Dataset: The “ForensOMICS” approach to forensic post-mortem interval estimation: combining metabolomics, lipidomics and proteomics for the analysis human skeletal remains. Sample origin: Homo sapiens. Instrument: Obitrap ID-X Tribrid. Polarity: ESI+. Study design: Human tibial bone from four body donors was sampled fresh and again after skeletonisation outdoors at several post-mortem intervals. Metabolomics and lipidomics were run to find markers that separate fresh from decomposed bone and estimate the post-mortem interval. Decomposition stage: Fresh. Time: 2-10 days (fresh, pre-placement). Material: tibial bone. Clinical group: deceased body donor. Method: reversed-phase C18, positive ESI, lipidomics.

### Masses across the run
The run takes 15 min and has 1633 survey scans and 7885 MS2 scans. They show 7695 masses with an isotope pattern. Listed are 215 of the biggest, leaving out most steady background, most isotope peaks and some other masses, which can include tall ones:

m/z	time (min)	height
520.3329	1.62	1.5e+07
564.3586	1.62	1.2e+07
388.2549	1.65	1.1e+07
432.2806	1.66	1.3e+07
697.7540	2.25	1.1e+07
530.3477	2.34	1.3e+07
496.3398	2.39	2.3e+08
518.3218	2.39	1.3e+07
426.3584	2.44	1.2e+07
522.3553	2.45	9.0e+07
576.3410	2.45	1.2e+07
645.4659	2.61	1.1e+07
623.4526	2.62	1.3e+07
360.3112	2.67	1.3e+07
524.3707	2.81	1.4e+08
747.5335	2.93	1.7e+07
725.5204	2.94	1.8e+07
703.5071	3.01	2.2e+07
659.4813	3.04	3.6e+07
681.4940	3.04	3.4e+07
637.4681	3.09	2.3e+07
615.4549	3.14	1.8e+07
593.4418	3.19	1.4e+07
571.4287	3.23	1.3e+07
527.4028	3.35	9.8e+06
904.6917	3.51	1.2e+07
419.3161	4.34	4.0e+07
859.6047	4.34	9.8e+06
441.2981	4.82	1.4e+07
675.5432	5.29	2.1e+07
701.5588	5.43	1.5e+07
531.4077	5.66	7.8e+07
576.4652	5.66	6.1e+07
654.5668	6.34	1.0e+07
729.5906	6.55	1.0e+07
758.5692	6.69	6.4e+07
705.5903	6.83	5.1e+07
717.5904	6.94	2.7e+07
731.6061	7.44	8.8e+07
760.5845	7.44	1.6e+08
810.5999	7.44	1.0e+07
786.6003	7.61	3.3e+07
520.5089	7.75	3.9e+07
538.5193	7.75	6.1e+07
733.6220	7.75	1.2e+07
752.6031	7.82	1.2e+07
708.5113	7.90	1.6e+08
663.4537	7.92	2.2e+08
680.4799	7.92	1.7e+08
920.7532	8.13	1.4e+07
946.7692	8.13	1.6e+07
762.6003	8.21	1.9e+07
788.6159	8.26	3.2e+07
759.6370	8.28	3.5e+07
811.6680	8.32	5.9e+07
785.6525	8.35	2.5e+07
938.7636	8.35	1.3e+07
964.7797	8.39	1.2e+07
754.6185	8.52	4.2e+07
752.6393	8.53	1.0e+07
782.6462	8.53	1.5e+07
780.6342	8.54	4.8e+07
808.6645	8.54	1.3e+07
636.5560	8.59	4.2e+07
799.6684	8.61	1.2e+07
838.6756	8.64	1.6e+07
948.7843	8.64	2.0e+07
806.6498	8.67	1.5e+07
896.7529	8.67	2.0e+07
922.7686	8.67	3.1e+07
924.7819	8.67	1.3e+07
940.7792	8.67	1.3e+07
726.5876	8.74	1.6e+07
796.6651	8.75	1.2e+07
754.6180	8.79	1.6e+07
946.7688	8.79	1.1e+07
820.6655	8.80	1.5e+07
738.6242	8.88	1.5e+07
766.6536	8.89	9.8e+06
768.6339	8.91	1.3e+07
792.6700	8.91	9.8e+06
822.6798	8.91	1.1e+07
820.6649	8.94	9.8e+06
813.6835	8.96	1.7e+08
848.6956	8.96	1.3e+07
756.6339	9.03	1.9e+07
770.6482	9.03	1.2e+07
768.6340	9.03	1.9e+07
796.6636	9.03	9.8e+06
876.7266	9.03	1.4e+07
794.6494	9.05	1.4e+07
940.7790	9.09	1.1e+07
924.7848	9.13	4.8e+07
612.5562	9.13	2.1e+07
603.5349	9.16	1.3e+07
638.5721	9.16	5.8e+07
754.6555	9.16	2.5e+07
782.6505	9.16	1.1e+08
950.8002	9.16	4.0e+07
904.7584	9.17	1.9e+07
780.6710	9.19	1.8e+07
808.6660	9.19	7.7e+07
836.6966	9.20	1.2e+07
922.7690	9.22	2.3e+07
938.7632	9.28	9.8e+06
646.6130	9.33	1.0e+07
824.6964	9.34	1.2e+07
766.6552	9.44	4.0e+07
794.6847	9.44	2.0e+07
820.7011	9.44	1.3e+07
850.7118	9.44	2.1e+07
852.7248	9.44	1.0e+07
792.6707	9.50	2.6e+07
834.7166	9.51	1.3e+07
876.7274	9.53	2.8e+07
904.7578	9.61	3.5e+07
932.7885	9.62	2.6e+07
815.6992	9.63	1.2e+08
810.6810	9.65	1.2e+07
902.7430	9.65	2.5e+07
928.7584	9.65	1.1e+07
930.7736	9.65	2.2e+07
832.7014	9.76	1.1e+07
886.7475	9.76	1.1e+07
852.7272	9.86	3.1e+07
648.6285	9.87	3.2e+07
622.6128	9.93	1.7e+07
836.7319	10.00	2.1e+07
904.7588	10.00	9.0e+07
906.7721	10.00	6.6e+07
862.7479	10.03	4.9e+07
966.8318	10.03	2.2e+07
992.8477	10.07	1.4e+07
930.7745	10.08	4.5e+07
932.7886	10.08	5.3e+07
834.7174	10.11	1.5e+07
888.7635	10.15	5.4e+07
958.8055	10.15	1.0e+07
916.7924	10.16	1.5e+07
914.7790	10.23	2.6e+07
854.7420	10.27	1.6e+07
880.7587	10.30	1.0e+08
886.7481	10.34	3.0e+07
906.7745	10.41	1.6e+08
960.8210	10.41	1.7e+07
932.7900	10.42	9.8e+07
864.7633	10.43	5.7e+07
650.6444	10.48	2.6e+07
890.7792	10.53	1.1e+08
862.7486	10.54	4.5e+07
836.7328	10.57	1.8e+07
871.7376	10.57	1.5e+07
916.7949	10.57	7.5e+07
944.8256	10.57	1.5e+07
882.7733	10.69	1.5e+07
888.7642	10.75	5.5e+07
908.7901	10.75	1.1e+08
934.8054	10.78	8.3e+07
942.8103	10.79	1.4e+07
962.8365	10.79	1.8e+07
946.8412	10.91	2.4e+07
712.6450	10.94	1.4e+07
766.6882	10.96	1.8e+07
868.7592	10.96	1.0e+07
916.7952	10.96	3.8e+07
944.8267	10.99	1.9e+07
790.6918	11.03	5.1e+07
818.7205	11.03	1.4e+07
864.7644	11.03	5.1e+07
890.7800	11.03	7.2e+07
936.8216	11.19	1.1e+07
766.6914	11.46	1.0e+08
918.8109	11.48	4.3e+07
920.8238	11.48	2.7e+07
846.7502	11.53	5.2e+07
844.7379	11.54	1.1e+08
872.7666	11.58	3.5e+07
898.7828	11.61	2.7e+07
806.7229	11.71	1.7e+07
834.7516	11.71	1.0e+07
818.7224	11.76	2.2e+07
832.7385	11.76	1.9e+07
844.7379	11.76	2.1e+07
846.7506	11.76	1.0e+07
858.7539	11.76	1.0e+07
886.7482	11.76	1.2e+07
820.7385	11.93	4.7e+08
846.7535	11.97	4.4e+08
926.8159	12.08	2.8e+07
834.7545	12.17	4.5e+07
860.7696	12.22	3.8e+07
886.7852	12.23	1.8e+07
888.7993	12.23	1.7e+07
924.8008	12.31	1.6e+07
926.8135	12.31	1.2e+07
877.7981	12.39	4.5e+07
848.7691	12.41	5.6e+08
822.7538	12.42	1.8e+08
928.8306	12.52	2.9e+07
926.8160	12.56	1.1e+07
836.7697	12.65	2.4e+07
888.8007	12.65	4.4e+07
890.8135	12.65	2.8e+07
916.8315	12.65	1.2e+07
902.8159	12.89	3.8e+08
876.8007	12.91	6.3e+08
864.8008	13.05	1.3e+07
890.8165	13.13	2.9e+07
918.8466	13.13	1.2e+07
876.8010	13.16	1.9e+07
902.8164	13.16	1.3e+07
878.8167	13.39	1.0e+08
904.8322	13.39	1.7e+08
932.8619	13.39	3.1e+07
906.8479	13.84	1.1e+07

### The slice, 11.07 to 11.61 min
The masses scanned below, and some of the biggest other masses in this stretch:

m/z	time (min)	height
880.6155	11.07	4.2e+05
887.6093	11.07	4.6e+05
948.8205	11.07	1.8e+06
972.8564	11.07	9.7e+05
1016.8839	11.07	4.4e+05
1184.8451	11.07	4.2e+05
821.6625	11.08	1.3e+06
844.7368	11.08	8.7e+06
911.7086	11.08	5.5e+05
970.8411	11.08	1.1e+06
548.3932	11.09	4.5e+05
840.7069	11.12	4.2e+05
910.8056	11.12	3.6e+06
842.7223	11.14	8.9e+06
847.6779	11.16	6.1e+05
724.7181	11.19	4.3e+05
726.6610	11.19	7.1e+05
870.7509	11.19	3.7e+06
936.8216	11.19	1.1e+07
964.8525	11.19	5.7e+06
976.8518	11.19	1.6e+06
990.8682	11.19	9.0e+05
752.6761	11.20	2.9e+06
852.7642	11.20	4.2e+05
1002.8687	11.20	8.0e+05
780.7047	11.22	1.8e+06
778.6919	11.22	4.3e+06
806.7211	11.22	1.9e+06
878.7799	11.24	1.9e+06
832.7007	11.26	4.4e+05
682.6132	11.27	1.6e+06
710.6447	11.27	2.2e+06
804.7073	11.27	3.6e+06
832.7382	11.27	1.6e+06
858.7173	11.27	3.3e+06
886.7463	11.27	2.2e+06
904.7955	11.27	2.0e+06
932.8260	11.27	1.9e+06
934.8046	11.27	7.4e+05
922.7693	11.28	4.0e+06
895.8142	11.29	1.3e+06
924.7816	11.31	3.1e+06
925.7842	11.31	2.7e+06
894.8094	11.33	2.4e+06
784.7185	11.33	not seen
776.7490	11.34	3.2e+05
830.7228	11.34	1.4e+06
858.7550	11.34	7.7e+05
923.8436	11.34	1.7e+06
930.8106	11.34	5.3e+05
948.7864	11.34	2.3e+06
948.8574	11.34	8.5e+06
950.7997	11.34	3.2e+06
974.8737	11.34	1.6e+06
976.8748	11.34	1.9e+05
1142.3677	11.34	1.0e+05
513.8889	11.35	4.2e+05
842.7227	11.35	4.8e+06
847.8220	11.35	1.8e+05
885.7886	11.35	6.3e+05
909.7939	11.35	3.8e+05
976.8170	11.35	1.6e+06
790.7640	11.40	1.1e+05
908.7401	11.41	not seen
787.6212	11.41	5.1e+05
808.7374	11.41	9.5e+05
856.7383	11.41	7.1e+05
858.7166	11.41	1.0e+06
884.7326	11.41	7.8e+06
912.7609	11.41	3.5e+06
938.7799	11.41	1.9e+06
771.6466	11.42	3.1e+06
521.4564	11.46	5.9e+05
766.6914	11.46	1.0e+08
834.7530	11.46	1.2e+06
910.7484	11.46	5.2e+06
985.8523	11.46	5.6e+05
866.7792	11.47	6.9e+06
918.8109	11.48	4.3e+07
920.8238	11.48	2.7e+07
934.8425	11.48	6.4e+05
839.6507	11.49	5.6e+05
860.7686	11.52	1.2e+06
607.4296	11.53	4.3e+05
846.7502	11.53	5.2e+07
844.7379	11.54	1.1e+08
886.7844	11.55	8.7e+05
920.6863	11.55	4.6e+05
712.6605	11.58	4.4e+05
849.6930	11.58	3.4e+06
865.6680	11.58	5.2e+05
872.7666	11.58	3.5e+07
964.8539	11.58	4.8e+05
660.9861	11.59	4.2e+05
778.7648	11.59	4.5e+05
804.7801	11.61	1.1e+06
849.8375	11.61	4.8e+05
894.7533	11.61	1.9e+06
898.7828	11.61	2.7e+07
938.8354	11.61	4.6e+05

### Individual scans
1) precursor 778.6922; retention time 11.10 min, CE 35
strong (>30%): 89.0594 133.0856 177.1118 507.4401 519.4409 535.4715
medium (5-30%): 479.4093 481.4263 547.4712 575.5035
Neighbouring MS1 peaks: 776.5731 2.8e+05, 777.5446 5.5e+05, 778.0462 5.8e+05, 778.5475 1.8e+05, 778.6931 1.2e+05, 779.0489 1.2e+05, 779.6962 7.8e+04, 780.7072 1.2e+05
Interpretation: C48H92NO6+; most likely C48H88O6 as [M+NH4]+. No structure assigned. Confidence 0.95. Class: Glycerolipids.
Annotated peaks:
  575.5035 C37H67O4+
  547.4712 C35H63O4+
  535.4715 C34H63O4+
  519.4409 C33H59O4+
  507.4401 C32H59O4+
  479.4093 C30H55O4+

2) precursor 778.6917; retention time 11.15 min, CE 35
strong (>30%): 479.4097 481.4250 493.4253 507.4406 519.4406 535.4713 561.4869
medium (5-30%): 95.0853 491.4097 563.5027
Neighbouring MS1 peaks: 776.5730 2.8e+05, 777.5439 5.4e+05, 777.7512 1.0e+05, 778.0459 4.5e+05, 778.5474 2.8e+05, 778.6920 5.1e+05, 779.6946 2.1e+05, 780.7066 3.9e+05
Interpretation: C48H92NO6+; most likely C48H88O6 as [M+NH4]+. No structure assigned. Confidence 0.96. Class: Glycerolipids.
Annotated peaks:
  563.5027 C36H67O4+
  561.4869 C36H65O4+
  535.4713 C34H63O4+
  519.4406 C33H59O4+
  507.4406 C32H59O4+
  493.4253 C31H57O4+
  491.4097 C31H55O4+
  481.4250 C30H57O4+
  479.4097 C30H55O4+
  95.0853 C7H11+

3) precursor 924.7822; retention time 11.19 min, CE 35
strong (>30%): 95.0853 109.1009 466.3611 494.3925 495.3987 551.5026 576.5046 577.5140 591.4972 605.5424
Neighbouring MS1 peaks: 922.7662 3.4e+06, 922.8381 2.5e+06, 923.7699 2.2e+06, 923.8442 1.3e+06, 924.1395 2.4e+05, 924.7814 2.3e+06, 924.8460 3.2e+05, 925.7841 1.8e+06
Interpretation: Low-mass fragments fit 109.1009 C8H13+, 95.0853 C7H11+.

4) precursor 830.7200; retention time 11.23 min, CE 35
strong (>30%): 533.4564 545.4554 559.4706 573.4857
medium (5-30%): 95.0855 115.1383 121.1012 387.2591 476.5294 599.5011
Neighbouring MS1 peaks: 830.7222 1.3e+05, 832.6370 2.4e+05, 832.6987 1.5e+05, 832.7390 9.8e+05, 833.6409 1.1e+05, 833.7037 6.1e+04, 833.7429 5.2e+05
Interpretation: [M+NH4]+ of TG 49:4, C52H92O6 (rule-based lipid annotation).
Annotated peaks:
  599.5011 C39H67O4+
  573.4857 C37H65O4+
  559.4706 C36H63O4+
  545.4554 C35H61O4+
  533.4564 C34H61O4+
  121.1012 C9H13+
  95.0855 C7H11+

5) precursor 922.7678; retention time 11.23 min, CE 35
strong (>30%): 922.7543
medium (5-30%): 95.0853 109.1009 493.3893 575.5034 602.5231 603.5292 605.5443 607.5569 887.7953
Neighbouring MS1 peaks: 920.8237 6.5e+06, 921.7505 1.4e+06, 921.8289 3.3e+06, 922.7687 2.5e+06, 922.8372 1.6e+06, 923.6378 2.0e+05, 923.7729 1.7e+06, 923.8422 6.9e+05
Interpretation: Low-mass fragments fit 109.1009 C8H13+, 95.0853 C7H11+.

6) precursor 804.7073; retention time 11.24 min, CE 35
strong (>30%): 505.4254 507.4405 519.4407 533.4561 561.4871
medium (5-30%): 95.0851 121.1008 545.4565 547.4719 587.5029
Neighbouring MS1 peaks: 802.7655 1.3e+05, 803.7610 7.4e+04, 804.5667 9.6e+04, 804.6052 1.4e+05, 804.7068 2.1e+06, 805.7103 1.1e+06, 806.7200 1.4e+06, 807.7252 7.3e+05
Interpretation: [M+NH4]+ of TG 47:3, C50H90O6 (rule-based lipid annotation).
Annotated peaks:
  587.5029 C38H67O4+
  561.4871 C36H65O4+
  547.4719 C35H63O4+
  545.4565 C35H61O4+
  533.4561 C34H61O4+
  519.4407 C33H59O4+
  507.4405 C32H59O4+
  505.4254 C32H57O4+
  121.1008 C9H13+
  95.0851 C7H11+

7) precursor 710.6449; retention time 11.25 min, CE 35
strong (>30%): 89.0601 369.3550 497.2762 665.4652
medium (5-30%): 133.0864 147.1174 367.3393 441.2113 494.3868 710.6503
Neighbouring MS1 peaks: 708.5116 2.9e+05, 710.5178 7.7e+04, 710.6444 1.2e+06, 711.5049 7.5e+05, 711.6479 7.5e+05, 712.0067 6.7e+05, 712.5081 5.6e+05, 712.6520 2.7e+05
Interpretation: Low-mass fragments fit 89.0601 C4H9O2+.

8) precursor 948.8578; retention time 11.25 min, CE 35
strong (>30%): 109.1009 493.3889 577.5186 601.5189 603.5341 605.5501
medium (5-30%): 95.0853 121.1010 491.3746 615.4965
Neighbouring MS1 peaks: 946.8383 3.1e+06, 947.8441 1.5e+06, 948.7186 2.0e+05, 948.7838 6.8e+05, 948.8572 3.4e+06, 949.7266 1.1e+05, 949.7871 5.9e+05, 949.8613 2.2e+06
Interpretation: Low-mass fragments fit 121.1010 C9H13+, 109.1009 C8H13+, 95.0853 C7H11+.

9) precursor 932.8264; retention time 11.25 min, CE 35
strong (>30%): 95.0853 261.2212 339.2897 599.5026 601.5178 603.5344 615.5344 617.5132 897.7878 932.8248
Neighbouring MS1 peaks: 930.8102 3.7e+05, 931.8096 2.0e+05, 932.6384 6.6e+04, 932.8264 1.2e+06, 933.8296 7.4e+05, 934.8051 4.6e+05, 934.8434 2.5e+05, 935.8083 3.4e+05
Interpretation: Mass differences fit H2O + NH3 to 897.7878. Low-mass fragments fit 95.0853 C7H11+.

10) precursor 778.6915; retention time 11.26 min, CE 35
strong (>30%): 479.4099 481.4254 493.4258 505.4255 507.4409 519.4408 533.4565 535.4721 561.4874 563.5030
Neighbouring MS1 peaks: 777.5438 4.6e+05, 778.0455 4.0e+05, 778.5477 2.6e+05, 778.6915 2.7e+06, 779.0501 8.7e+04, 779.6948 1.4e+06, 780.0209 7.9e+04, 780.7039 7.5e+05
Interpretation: Lipid: TG 45:2 (C48H88O6, [M+NH4]+).
Annotated peaks:
  563.5030 C36H67O4+
  561.4874 C36H65O4+
  535.4721 C34H63O4+
  533.4565 C34H61O4+
  519.4408 C33H59O4+
  507.4409 C32H59O4+
  505.4255 C32H57O4+
  493.4258 C31H57O4+
  481.4254 C30H57O4+
  479.4099 C30H55O4+

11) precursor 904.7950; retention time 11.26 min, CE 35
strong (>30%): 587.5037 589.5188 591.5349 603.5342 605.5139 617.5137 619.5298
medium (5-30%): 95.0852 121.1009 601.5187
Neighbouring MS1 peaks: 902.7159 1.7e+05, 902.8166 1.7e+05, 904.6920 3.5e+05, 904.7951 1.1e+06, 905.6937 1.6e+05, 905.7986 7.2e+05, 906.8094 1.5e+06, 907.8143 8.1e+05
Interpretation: C56H106NO7+; most likely C56H102O7 as [M+NH4]+. No structure assigned. Confidence 0.92. Class: Glycerolipids.
Annotated peaks:
  619.5298 C39H71O5+
  617.5137 C39H69O5+
  605.5139 C38H69O5+
  603.5342 C39H71O4+
  601.5187 C39H69O4+
  591.5349 C38H71O4+
  589.5188 C38H69O4+
  587.5037 C38H67O4+
  121.1009 C9H13+
  95.0852 C7H11+

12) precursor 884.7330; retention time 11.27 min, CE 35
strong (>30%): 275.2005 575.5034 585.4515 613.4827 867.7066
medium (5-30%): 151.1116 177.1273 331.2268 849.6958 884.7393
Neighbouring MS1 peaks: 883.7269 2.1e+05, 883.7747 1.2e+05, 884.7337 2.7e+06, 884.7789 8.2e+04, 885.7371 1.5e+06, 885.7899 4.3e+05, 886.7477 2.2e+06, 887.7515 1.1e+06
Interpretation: Best ion formula, uncertain: C55H98NO7+.
Annotated peaks:
  884.7393 C55H98NO7+ precursor
  867.7066 C55H95O7+
  849.6958 C55H93O6+
  613.4827 C39H65O5+
  585.4515 C37H61O5+
  575.5034 C37H67O4+
  331.2268 C21H31O3+
  275.2005 C18H27O2+
  177.1273 C12H17O+
  151.1116 C10H15O+

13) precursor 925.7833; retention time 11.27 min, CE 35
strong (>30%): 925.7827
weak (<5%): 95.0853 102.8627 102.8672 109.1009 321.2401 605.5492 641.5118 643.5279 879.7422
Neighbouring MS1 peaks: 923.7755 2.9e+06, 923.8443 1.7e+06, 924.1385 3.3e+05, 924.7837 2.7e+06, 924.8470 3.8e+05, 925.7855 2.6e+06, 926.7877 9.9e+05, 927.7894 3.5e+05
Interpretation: Mass differences fit C2H6O to 879.7422. Low-mass fragments fit 109.1009 C8H13+, 95.0853 C7H11+.

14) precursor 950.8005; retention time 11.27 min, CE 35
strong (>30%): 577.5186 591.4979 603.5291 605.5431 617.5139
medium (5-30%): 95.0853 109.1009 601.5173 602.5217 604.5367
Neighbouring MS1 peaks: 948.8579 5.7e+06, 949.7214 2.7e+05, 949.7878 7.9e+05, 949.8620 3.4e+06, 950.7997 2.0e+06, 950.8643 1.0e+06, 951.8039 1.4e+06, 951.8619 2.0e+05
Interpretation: Best ion formula, uncertain: C57H108NO9+.
Annotated peaks:
  617.5139 C39H69O5+
  601.5173 C39H69O4+
  591.4979 C37H67O5+
  577.5186 C37H69O4+
  109.1009 C8H13+
  95.0853 C7H11+

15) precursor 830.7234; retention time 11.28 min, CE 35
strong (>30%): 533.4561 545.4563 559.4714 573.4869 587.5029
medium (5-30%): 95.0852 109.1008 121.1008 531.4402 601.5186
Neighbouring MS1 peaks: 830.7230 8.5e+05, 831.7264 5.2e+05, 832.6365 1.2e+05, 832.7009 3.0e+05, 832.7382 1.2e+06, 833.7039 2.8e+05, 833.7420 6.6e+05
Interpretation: [M+NH4]+ of TG 49:4, C52H92O6 (rule-based lipid annotation).
Annotated peaks:
  601.5186 C39H69O4+
  587.5029 C38H67O4+
  573.4869 C37H65O4+
  559.4714 C36H63O4+
  545.4563 C35H61O4+
  533.4561 C34H61O4+
  531.4402 C34H59O4+
  121.1008 C9H13+
  109.1008 C8H13+
  95.0852 C7H11+

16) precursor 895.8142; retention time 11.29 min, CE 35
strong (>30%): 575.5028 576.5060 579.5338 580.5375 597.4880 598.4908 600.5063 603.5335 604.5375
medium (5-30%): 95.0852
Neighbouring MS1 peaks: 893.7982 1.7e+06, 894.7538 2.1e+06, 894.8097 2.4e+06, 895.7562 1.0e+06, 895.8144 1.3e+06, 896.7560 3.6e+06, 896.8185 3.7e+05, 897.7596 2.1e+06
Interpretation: Low-mass fragments fit 95.0852 C7H11+.

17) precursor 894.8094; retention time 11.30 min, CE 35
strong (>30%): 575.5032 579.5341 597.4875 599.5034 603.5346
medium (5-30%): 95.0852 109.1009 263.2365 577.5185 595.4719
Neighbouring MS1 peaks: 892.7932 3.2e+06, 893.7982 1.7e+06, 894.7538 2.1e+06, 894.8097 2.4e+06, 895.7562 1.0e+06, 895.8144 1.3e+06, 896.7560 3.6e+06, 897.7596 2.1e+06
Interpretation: Low-mass fragments fit 109.1009 C8H13+, 95.0852 C7H11+.

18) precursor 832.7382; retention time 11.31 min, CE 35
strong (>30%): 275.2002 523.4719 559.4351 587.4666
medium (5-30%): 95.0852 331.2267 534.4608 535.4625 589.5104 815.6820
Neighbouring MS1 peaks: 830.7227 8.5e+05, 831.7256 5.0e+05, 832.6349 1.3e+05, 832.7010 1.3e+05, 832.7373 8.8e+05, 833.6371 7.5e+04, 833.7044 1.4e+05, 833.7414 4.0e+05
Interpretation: C52H98NO6+; most likely C52H94O6 as [M+NH4]+. No structure assigned. Confidence 0.90. Class: Glycerolipids.
Annotated peaks:
  523.4719 C33H63O4+
  331.2267 C21H31O3+
  275.2002 C18H27O2+
  95.0852 C7H11+

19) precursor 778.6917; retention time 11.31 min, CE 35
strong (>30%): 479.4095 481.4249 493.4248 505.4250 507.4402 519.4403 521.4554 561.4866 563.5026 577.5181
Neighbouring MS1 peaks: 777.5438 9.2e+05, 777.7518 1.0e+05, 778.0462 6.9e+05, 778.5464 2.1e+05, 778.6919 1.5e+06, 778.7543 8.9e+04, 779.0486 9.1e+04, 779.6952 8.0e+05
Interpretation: [M+NH4]+ of TG 45:2, C48H88O6 (rule-based lipid annotation).
Annotated peaks:
  577.5181 C37H69O4+
  563.5026 C36H67O4+
  561.4866 C36H65O4+
  521.4554 C33H61O4+
  519.4403 C33H59O4+
  507.4402 C32H59O4+
  505.4250 C32H57O4+
  493.4248 C31H57O4+
  481.4249 C30H57O4+
  479.4095 C30H55O4+

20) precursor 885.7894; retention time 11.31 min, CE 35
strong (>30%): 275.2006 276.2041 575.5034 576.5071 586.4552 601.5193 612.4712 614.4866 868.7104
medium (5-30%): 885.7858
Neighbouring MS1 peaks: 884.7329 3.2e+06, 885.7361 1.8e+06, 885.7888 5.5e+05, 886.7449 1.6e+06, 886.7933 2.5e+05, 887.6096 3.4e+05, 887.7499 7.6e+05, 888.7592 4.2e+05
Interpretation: Best ion formula, uncertain: C57H105O6+. This scan alone may not settle the call. The spectrum may be mixed.

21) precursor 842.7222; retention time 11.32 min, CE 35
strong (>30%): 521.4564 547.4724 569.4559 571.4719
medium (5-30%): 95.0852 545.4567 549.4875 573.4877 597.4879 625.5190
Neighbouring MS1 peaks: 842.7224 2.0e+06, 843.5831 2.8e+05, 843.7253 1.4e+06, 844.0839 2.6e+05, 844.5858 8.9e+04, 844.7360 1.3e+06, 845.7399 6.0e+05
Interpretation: Lipid: TG 50:5 (C53H92O6, [M+NH4]+).
Annotated peaks:
  625.5190 C41H69O4+
  597.4879 C39H65O4+
  573.4877 C37H65O4+
  571.4719 C37H63O4+
  569.4559 C37H61O4+
  549.4875 C35H65O4+
  547.4724 C35H63O4+
  545.4567 C35H61O4+
  521.4564 C33H61O4+
  95.0852 C7H11+

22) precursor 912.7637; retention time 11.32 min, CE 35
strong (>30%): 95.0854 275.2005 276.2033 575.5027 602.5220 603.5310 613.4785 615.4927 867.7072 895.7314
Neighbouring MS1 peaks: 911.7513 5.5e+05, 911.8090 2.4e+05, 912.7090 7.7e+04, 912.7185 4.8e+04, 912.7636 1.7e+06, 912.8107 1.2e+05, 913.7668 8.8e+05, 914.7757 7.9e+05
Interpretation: The ion is C55H103NNaO7+. Another ion of the same compound would help confirm this. Confidence 0.95.
Annotated peaks:
  895.7314 C55H100NaO7+
  615.4927 C37H68NaO5+
  613.4785 C37H66NaO5+
  575.5027 C37H67O4+
  275.2005 C18H27O2+
  95.0854 C7H11+

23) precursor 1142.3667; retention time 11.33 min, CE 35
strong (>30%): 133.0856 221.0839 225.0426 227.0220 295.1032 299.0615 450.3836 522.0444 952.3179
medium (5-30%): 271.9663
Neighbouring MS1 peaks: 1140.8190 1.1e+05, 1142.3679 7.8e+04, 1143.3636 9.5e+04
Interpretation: Reads as siloxane background ion. This scan alone may not settle the call. Confidence 0.93.

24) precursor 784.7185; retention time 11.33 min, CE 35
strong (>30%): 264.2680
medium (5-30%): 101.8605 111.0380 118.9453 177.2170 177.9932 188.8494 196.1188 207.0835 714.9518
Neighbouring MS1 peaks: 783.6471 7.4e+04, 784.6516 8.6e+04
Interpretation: Best ion formula, uncertain: C51H94NO4+. This scan alone may not settle the call.

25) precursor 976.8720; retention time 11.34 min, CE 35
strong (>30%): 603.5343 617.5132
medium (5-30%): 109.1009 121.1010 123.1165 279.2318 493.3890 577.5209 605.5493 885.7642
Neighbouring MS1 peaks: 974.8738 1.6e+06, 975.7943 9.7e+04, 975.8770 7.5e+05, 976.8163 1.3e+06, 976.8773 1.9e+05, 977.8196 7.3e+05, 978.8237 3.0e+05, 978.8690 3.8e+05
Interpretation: Low-mass fragments fit 123.1165 C9H15+, 121.1010 C9H13+, 109.1009 C8H13+. The spectrum may be mixed.

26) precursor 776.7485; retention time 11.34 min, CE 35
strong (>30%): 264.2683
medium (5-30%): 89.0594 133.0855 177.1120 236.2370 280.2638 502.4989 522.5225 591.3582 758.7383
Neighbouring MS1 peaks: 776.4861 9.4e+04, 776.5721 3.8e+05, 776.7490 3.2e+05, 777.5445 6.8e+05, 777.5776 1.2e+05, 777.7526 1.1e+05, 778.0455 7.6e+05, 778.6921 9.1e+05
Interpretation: Tentatively CCCCCCCCCCCCCC=CC(O)C(COC(=O)CCCCCCCCCCCCCCC)NC(=O)CCCCCCCCCCCCCCC or a related isomer (C50H97NO4, [M+H]+). Confidence 0.53. The spectrum may be mixed.
Annotated peaks:
  758.7383 C50H96NO3+
  522.5225 C34H68NO2+
  502.4989 C34H64NO+
  280.2638 C18H34NO+
  264.2683 C18H34N+
  236.2370 C16H30N+

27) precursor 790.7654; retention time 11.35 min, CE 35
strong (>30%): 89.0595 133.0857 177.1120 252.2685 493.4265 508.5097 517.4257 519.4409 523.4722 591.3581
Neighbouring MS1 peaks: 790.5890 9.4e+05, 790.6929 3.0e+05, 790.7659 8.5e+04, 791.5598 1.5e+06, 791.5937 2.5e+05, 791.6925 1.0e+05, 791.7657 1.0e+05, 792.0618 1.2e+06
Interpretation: Low-mass fragments fit 133.0857 C6H13O3+, 89.0595 C4H9O2+. The spectrum may be mixed.

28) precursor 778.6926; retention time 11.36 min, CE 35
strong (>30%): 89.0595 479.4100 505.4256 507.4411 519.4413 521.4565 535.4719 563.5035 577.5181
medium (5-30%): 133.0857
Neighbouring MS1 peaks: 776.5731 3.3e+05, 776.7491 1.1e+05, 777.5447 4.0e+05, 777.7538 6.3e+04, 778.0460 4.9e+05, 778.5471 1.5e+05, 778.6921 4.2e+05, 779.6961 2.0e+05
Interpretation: C48H92NO6+; most likely C48H88O6 as [M+NH4]+. No structure assigned. Confidence 0.95. Class: Glycerolipids.
Annotated peaks:
  577.5181 C37H69O4+
  563.5035 C36H67O4+
  535.4719 C34H63O4+
  521.4565 C33H61O4+
  519.4413 C33H59O4+
  507.4411 C32H59O4+
  505.4256 C32H57O4+
  479.4100 C30H55O4+

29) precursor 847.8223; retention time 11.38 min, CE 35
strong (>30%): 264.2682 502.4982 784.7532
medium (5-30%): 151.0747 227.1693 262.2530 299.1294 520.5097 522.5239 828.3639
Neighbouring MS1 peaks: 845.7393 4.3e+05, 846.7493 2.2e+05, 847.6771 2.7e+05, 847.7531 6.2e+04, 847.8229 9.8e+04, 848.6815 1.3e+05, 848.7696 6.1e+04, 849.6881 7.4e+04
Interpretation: Best ion formula, uncertain: C54H107N2O4+. Confidence 0.65. The spectrum may be mixed.
Annotated peaks:
  784.7532 C52H98NO3+
  522.5239 C34H68NO2+
  520.5097 C34H66NO2+
  502.4982 C34H64NO+
  264.2682 C18H34N+
  262.2530 C18H32N+
  151.0747 C9H11O2+
Candidates for C54H103NO4 [M+NH4]+, with the chance of each:
  CCCCCCCCC=CCCCCCCCCCC(=O)OCC(NC(=O)CCCCCCCCCCCCCCC)C(O)C=CCCCCCCCCCCCCC (in silico): 0.18
  none of these: 0.82

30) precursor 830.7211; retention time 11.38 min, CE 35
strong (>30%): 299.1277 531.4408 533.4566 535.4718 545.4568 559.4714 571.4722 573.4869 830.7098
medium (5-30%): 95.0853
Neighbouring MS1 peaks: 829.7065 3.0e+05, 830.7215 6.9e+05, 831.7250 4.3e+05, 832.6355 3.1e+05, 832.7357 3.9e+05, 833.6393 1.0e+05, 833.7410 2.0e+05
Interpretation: Lipid: TG 49:4 (C52H92O6, [M+NH4]+). Sum composition; the individual chains are not resolved.
Annotated peaks:
  573.4869 C37H65O4+
  571.4722 C37H63O4+
  559.4714 C36H63O4+
  545.4568 C35H61O4+
  535.4718 C34H63O4+
  533.4566 C34H61O4+
  531.4408 C34H59O4+
  299.1277 C18H19O4+
  95.0853 C7H11+

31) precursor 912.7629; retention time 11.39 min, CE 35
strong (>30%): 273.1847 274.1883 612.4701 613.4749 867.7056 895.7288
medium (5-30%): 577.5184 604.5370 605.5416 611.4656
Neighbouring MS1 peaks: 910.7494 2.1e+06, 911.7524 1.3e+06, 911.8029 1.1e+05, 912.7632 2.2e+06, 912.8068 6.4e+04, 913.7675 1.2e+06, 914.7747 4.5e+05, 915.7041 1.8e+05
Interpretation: Best ion formula, uncertain: C57H102NO7+. This scan alone may not settle the call.

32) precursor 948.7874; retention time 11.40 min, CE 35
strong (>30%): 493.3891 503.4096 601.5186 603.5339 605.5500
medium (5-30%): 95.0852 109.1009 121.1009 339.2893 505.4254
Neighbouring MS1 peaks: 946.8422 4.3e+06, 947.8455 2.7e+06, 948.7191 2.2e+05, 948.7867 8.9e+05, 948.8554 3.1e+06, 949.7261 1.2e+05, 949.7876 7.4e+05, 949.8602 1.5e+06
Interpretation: Best ion formula, uncertain: C61H104NO6+. The spectrum may be mixed.

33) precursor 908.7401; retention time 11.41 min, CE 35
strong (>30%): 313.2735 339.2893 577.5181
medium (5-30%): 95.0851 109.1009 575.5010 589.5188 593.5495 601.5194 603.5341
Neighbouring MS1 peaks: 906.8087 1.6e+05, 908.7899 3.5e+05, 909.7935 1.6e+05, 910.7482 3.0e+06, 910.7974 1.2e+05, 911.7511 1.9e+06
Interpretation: Low-mass fragments fit 109.1009 C8H13+, 95.0851 C7H11+.

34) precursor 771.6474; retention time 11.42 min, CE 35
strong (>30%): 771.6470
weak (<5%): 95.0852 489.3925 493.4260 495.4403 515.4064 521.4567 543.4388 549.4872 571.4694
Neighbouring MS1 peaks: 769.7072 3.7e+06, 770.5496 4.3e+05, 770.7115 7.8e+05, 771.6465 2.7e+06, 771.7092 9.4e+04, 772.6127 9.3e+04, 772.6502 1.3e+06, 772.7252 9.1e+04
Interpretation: C47H88NaO6+; most likely C47H88O6 as [M+Na]+. No structure assigned. Confidence 0.90. Class: Glycerolipids.
Annotated peaks:
  771.6470 C47H88NaO6+ precursor
  571.4694 C35H64NaO4+
  549.4872 C35H65O4+
  543.4388 C33H60NaO4+
  521.4567 C33H61O4+
  515.4064 C31H56NaO4+
  495.4403 C31H59O4+
  493.4260 C31H57O4+
  489.3925 C31H53O4+
  95.0852 C7H11+

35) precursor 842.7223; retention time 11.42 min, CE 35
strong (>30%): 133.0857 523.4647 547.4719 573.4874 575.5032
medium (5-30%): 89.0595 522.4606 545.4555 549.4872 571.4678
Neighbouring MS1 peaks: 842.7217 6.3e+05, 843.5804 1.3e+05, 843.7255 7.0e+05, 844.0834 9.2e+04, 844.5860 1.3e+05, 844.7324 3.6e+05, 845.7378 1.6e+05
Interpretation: C53H96NO6+; most likely C53H92O6 as [M+NH4]+. No structure assigned. Confidence 0.96. Class: Glycerolipids.
Annotated peaks:
  575.5032 C37H67O4+
  573.4874 C37H65O4+
  549.4872 C35H65O4+
  547.4719 C35H63O4+
  545.4555 C35H61O4+

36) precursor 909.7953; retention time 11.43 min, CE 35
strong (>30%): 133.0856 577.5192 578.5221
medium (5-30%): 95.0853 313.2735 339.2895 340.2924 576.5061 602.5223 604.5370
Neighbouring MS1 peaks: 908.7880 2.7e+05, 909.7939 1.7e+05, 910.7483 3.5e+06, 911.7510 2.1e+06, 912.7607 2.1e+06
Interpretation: Low-mass fragments fit 133.0856 C6H13O3+, 95.0853 C7H11+.

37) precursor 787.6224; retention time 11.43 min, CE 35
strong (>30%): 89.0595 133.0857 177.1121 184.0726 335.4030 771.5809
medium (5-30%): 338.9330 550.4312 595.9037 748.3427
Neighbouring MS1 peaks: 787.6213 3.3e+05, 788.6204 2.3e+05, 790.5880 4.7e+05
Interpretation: Elutes with scan 34, and the two masses fit one molecule, C47H88O6, as [M+Na]+ there and [M+K]+ here. From this scan alone: Low-mass fragments fit 133.0857 C6H13O3+, 89.0595 C4H9O2+.

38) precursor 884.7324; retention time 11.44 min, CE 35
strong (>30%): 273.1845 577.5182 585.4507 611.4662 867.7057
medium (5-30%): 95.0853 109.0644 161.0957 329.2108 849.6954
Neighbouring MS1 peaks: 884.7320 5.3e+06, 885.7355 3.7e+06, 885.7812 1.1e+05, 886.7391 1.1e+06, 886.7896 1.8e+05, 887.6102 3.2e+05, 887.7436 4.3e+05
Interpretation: Best ion formula, uncertain: C55H98NO7+.
Annotated peaks:
  867.7057 C55H95O7+
  849.6954 C55H93O6+
  611.4662 C39H63O5+
  585.4507 C37H61O5+
  577.5182 C37H69O4+
  329.2108 C21H29O3+
  273.1845 C18H25O2+
  161.0957 C11H13O+
  109.0644 C7H9O+
  95.0853 C7H11+

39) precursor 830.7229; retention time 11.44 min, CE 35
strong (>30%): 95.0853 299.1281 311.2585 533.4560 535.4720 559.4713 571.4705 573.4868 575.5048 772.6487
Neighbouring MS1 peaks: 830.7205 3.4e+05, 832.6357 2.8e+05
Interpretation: C52H96NO6+; most likely C52H92O6 as [M+NH4]+. No structure assigned. Confidence 0.99. Class: Glycerolipids.
Annotated peaks:
  573.4868 C37H65O4+
  571.4705 C37H63O4+
  559.4713 C36H63O4+
  535.4720 C34H63O4+
  533.4560 C34H61O4+
  311.2585 C19H35O3+
  299.1281 C18H19O4+
  95.0853 C7H11+

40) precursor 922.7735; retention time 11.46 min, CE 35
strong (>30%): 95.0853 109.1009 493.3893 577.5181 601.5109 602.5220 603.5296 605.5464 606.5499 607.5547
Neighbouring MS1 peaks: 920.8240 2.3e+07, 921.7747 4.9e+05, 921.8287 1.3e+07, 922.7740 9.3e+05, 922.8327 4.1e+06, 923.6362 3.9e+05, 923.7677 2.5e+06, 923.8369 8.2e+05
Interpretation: Best ion formula, uncertain: C59H102NO6+. What was isolated is the M+2 isotope of that ion. The spectrum may be mixed.

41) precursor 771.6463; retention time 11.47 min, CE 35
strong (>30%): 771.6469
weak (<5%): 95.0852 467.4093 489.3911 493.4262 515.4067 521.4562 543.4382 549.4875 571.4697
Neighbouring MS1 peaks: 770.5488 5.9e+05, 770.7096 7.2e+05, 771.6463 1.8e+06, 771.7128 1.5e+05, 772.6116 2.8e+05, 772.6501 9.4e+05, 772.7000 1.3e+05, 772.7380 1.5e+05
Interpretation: C47H88NaO6+; most likely C47H88O6 as [M+Na]+. No structure assigned. Confidence 0.90. Class: Glycerolipids.
Annotated peaks:
  771.6469 C47H88NaO6+ precursor
  571.4697 C35H64NaO4+
  549.4875 C35H65O4+
  543.4382 C33H60NaO4+
  521.4562 C33H61O4+
  515.4067 C31H56NaO4+
  467.4093 C29H55O4+
  95.0852 C7H11+

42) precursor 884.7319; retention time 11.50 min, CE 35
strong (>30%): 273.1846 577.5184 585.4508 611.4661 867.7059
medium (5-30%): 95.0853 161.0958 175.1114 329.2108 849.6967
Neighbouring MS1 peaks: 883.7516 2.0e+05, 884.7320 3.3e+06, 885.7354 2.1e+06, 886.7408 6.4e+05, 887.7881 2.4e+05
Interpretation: Best ion formula, uncertain: C55H98NO7+.
Annotated peaks:
  867.7059 C55H95O7+
  849.6967 C55H93O6+
  611.4661 C39H63O5+
  585.4508 C37H61O5+
  577.5184 C37H69O4+
  329.2108 C21H29O3+
  273.1846 C18H25O2+
  175.1114 C12H15O+
  161.0958 C11H13O+
  95.0853 C7H11+

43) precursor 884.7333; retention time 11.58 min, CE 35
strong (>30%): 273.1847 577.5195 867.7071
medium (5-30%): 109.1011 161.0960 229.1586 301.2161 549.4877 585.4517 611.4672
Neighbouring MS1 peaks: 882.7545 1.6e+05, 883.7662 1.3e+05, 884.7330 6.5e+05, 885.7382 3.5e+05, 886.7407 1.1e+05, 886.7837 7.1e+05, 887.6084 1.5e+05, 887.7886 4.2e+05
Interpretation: Best ion formula, uncertain: C55H98NO7+.
Annotated peaks:
  867.7071 C55H95O7+
  611.4672 C39H63O5+
  585.4517 C37H61O5+
  577.5195 C37H69O4+
  549.4877 C35H65O4+
  301.2161 C20H29O2+
  273.1847 C18H25O2+
  229.1586 C16H21O+
  161.0960 C11H13O+
  109.1011 C8H13+

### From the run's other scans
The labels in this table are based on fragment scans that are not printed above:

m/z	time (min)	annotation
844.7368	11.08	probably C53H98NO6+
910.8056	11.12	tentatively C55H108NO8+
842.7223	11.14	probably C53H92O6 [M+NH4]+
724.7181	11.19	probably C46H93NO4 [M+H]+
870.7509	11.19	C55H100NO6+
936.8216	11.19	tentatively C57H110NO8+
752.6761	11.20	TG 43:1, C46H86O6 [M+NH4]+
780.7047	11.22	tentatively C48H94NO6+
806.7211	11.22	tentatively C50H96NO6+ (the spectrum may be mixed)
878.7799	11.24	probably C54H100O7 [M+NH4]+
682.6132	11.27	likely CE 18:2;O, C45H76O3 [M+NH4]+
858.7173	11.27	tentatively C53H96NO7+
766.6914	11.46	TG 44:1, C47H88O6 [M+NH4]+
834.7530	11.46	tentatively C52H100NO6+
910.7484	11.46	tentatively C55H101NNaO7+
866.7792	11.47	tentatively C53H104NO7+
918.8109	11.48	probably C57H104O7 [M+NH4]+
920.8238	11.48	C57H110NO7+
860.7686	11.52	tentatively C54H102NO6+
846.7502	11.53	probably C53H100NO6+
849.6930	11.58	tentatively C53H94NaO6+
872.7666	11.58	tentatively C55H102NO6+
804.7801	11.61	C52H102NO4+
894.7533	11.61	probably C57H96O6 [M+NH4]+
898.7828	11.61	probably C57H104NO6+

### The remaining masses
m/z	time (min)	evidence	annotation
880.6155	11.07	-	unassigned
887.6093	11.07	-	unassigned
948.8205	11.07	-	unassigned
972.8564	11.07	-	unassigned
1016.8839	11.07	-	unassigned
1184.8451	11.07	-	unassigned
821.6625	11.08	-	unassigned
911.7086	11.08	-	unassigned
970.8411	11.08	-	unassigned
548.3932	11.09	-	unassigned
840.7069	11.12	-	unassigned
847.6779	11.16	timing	probably [M+Na]+ of the molecule that gives 842.7223 (C53H92O6)
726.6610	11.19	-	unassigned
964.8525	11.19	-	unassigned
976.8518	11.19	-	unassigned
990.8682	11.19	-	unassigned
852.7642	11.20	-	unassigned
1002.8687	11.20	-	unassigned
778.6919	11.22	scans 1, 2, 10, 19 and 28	TG 45:2, C48H88O6 [M+NH4]+
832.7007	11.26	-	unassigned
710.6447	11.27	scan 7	unassigned
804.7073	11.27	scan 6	TG 47:3, C50H90O6 [M+NH4]+
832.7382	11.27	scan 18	probably C52H94O6 [M+NH4]+
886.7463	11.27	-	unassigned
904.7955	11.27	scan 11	probably C56H102O7 [M+NH4]+
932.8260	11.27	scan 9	unassigned
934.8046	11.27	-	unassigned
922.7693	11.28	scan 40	perhaps an isotope peak of C59H102NO6+
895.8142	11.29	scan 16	unassigned
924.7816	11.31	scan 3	unassigned
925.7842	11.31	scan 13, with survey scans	probably an isotope peak of 924.7816
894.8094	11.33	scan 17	unassigned
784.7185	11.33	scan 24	tentatively C51H94NO4+ (not in the survey scan, so doubtful)
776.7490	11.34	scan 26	tentatively CCCCCCCCCCCCCC=CC(O)C(COC(=O)CCCCCCCCCCCCCCC)NC(=O)CCCCCCCCCCCCCCC or an isomer, C50H97NO4 [M+H]+ (the spectrum may be mixed)
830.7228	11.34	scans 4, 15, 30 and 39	TG 49:4, C52H92O6 [M+NH4]+
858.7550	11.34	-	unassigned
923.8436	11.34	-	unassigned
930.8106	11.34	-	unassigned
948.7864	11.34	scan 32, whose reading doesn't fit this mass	unassigned
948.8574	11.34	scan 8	unassigned
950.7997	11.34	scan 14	tentatively C57H108NO9+
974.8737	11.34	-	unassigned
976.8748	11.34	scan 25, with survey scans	probably an isotope peak of 974.8737
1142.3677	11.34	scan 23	probably a siloxane background ion
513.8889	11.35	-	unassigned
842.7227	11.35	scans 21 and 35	TG 50:5, C53H92O6 [M+NH4]+
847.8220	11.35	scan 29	tentatively C54H107N2O4+ (the spectrum may be mixed)
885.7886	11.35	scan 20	tentatively C57H105O6+ (the spectrum may be mixed)
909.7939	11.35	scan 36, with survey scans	probably an isotope peak of 908.7899
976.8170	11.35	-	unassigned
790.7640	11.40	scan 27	unassigned
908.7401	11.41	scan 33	unassigned
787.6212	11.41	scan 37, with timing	probably [M+K]+ of the molecule that gives 771.6466 (C47H88O6)
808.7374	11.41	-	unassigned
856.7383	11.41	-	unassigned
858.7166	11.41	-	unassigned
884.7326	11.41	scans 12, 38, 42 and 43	tentatively C55H98NO7+
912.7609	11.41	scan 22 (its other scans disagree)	probably C55H103NNaO7+
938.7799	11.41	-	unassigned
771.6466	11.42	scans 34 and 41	probably C47H88O6 [M+Na]+
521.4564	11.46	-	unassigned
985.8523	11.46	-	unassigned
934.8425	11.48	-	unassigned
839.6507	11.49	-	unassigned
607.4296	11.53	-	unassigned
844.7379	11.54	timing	probably [M+NH4]+ of the molecule that gives 849.6930 (tentatively C53H94O6)
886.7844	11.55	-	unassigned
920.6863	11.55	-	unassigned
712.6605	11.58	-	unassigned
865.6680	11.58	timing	probably [M+K]+ of the molecule that gives 849.6930 (tentatively C53H94O6)
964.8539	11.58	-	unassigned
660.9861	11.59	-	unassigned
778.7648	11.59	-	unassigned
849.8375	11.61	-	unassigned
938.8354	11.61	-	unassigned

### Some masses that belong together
- At 11.14 min, 2 masses probably come from one molecule, C53H92O6: 842.7223 [M+NH4]+ and 847.6779 [M+Na]+.
- At 11.42 min, 2 masses probably come from one molecule, C47H88O6: 771.6466 [M+Na]+ and 787.6212 [M+K]+.
- At 11.58 min, 3 masses probably come from one molecule, C53H94O6: 849.6930 [M+Na]+, 844.7379 [M+NH4]+ and 865.6680 [M+K]+.